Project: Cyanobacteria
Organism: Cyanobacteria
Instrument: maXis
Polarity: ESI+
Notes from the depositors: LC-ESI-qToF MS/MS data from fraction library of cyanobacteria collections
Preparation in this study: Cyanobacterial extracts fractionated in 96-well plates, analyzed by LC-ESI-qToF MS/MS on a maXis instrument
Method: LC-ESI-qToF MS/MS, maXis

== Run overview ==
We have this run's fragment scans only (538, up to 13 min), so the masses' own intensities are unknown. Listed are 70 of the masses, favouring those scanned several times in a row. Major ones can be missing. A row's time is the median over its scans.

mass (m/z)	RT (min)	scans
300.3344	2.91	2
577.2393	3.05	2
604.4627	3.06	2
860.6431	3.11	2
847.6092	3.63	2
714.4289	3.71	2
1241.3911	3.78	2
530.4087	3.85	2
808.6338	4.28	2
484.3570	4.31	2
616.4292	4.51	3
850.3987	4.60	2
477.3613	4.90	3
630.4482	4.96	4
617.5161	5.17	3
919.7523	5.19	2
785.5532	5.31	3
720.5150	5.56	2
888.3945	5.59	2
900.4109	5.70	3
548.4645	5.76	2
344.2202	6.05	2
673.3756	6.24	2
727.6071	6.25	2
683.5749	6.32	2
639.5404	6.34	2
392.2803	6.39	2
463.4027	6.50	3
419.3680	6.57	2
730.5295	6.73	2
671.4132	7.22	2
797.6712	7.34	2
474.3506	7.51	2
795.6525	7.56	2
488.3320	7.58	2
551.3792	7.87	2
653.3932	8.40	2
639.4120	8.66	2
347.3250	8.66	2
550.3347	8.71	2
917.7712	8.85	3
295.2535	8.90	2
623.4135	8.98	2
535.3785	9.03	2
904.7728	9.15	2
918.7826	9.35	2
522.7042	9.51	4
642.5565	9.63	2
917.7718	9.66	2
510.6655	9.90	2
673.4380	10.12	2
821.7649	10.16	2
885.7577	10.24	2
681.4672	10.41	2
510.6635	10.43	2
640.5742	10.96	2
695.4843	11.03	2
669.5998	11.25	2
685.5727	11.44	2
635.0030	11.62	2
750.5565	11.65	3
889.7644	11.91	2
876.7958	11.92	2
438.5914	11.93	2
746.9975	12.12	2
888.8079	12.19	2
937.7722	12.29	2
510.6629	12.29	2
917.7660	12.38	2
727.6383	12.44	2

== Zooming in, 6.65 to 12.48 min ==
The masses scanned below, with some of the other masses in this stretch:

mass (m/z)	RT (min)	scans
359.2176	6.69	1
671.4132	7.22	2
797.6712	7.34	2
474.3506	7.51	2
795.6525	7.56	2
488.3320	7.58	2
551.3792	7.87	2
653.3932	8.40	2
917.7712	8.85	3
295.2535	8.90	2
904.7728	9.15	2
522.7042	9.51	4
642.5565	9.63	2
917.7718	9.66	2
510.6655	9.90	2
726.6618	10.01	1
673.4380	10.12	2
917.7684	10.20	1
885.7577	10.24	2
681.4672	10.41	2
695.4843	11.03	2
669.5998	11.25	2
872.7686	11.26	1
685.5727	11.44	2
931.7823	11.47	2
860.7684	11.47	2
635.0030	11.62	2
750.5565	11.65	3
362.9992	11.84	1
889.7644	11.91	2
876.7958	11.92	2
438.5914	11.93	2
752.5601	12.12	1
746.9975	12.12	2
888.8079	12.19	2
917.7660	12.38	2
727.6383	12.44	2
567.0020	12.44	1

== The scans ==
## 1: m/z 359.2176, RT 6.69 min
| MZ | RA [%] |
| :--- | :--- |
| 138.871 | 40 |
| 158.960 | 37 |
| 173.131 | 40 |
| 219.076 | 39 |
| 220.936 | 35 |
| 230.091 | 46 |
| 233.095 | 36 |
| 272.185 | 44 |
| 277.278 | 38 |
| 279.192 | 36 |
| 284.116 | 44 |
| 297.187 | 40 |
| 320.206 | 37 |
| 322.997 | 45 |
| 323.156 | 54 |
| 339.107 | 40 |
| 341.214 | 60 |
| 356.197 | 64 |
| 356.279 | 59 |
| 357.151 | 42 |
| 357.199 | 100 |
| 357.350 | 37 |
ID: Best ion formula, uncertain: C20H32NaO4+. This scan alone may not settle the call.

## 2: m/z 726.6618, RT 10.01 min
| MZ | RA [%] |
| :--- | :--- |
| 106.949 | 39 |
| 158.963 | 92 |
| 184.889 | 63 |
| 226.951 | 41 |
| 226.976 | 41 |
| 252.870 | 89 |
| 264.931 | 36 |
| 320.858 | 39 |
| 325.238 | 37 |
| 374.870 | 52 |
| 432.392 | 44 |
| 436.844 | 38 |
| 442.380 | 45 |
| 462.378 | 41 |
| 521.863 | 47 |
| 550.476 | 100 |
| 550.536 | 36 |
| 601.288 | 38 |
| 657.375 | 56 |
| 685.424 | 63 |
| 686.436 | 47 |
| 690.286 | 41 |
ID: Best ion formula, uncertain: C44H88NO6+. Some main peaks are unassigned, so the spectrum may be mixed.

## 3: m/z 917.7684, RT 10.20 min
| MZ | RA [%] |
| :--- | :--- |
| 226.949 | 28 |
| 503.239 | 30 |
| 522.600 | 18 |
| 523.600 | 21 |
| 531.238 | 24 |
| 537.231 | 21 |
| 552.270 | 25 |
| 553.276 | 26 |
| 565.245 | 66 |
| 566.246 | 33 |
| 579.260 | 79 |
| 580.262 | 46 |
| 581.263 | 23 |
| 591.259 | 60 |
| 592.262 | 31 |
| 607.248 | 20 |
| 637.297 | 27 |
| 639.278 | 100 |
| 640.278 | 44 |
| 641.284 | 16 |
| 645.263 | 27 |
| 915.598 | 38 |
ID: Best ion formula, uncertain: C58H102NaO6+. Another ion of the same compound would help confirm this. Some main peaks are unassigned, so the spectrum may be mixed.

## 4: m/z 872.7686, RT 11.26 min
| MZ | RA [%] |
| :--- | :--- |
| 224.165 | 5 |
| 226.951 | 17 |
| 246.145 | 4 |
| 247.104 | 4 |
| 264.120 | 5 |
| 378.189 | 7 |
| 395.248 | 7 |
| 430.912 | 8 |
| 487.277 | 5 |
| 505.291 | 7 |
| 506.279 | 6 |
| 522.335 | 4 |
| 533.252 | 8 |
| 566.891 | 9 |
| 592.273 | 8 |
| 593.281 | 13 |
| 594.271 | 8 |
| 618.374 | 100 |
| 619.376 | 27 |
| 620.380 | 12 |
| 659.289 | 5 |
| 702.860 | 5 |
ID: Best ion formula, uncertain: C55H102NO6+. Some main peaks are unassigned, so the spectrum may be mixed.

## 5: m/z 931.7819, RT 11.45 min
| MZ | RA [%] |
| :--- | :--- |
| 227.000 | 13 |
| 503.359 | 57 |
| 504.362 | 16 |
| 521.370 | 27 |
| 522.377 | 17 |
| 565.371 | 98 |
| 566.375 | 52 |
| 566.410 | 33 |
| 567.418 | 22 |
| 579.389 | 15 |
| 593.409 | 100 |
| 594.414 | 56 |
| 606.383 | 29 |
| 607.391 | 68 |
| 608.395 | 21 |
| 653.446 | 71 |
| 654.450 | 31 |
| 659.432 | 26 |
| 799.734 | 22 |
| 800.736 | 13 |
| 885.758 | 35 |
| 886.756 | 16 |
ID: Best ion formula, uncertain: C59H104NaO6+. Another ion of the same compound would help confirm this.

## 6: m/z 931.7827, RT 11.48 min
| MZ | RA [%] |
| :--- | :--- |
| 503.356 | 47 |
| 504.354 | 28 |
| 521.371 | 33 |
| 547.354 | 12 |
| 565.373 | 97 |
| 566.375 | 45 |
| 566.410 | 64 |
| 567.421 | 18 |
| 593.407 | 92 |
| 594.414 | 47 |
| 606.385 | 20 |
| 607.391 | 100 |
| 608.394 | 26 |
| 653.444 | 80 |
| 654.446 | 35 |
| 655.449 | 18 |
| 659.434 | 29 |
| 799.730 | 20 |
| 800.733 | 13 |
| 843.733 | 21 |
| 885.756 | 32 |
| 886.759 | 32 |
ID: Best ion formula, uncertain: C59H104NaO6+. Another ion of the same compound would help confirm this.

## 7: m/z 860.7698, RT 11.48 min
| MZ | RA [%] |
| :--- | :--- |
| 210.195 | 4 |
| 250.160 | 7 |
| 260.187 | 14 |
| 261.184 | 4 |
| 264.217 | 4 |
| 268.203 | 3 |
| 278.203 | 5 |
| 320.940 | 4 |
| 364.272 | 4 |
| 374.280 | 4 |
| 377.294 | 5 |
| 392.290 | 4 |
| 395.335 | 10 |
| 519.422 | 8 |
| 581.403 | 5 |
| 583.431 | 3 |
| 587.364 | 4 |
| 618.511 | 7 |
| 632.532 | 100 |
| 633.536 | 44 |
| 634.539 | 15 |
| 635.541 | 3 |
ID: Best ion formula, uncertain: C54H102NO6+. (p = 0.53).
Annotated peaks:
  632.532 = C39H70NO5+
  618.511 = C38H68NO5+
  264.217 = C13H30NO4+
  260.187 = C13H26NO4+
  250.160 = C18H20N+

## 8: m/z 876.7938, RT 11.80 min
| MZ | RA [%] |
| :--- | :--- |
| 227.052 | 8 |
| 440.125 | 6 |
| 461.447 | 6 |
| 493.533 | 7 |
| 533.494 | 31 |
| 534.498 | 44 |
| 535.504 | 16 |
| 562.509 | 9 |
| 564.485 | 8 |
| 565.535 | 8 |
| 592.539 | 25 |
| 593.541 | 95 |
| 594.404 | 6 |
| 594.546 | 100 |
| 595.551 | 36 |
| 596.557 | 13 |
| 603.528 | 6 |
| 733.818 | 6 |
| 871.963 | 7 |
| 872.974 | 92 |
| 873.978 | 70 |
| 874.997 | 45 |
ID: Best ion formula, uncertain: C55H106NO6+. (p = 0.57).
Annotated peaks:
  603.528 = C39H71O4+
  596.557 = C37H74NO4+
  594.546 = C37H72NO4+
  562.509 = C32H68NO6+
  533.494 = C35H65O3+
  493.533 = C34H69O+
  227.052 = C10H11O6+

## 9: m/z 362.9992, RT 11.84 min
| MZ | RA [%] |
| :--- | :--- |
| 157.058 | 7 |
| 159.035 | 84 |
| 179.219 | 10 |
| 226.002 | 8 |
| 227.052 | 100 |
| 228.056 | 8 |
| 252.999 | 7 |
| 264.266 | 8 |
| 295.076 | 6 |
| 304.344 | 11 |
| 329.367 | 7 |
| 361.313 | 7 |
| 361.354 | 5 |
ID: Likely inorganic or metal-containing ion. This scan alone may not settle the call. (p = 0.67)

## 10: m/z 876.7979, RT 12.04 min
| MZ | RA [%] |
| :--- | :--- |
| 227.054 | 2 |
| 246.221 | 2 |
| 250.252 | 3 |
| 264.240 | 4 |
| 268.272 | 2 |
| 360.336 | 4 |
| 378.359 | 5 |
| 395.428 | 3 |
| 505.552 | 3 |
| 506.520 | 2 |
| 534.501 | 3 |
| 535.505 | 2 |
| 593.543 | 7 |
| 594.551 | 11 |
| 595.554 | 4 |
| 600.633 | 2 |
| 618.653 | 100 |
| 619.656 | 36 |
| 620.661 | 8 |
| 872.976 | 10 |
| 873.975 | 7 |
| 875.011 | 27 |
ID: Best ion formula, uncertain: C55H106NO6+. (p = 0.57).
Annotated peaks:
  618.653 = C42H84NO+
  594.551 = C37H72NO4+
  593.543 = C38H73O4+

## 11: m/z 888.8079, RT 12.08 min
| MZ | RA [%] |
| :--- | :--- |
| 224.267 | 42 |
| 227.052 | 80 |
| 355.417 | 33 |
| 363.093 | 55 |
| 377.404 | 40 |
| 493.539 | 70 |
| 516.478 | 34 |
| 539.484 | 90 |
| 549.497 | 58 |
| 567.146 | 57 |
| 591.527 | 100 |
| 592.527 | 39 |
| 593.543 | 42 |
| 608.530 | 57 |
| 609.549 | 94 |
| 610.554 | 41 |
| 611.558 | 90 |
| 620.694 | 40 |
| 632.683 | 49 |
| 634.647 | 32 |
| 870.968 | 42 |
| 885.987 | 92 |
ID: Best ion formula, uncertain: C56H106NO6+. (p = 0.75). Class: Glycerolipids.
Annotated peaks:
  634.647 = C42H84NO2+
  611.558 = C38H75O5+
  609.549 = C38H73O5+
  608.530 = C37H70NO5+
  516.478 = C34H62NO2+
  493.539 = C34H69O+
  227.052 = C10H11O6+

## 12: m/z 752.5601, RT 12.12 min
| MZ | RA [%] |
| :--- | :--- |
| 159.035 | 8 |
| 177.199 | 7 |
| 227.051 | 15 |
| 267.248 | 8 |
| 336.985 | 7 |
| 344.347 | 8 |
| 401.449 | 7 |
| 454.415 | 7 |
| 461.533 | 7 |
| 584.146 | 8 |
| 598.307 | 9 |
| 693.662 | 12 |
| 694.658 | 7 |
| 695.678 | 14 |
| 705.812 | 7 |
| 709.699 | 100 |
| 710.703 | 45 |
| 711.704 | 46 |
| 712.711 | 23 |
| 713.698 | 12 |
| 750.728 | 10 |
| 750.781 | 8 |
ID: Best ion formula, uncertain: C43H79NO7P+. Some main peaks are unassigned, so the spectrum may be mixed.

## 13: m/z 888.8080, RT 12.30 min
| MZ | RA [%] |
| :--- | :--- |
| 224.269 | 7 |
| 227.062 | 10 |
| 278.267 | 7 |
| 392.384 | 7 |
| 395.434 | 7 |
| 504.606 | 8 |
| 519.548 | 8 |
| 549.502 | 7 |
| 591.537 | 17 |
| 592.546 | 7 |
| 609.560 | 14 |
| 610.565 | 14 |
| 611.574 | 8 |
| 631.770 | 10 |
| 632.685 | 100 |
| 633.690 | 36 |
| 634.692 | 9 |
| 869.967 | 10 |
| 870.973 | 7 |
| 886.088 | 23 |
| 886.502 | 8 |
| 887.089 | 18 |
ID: Best ion formula, uncertain: C56H106NO6+.
Annotated peaks:
  611.574 = C42H75O2+
  591.537 = C38H71O4+
  519.548 = C36H71O+

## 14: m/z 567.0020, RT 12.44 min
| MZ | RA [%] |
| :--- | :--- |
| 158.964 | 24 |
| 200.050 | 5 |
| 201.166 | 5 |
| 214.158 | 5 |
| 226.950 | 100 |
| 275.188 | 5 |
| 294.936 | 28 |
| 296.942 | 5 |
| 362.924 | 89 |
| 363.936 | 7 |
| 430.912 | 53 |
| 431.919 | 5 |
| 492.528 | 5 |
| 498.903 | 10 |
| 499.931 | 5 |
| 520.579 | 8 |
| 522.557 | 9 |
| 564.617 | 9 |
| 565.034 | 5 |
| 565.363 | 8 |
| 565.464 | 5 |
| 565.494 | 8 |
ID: Likely inorganic or metal-containing ion. (p = 0.80)

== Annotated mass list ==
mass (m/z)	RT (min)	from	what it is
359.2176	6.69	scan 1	tentatively C20H32NaO4+
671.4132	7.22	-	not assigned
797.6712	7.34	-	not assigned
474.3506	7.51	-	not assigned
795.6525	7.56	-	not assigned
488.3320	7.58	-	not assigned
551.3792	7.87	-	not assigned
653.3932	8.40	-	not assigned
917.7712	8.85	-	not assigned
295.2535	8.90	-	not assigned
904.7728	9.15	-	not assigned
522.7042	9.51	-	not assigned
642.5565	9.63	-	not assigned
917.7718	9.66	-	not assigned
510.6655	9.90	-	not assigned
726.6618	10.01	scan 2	tentatively C44H88NO6+ (the spectrum may be mixed)
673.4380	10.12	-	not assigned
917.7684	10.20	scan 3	tentatively C58H102NaO6+ (the spectrum may be mixed)
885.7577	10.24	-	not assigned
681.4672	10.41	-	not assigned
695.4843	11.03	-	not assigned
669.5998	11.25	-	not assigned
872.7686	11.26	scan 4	tentatively C55H102NO6+ (the spectrum may be mixed)
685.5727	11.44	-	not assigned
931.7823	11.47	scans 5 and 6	tentatively C59H104NaO6+
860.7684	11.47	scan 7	tentatively C54H102NO6+
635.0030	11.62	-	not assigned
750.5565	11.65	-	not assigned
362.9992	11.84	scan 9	probably an inorganic or metal-containing ion
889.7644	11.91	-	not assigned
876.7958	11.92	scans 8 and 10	tentatively C55H106NO6+
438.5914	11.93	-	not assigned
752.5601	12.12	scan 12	tentatively C43H79NO7P+ (the spectrum may be mixed)
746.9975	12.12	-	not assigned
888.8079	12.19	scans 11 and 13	tentatively C56H106NO6+
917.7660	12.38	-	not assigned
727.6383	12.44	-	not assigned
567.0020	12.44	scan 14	probably an inorganic or metal-containing ion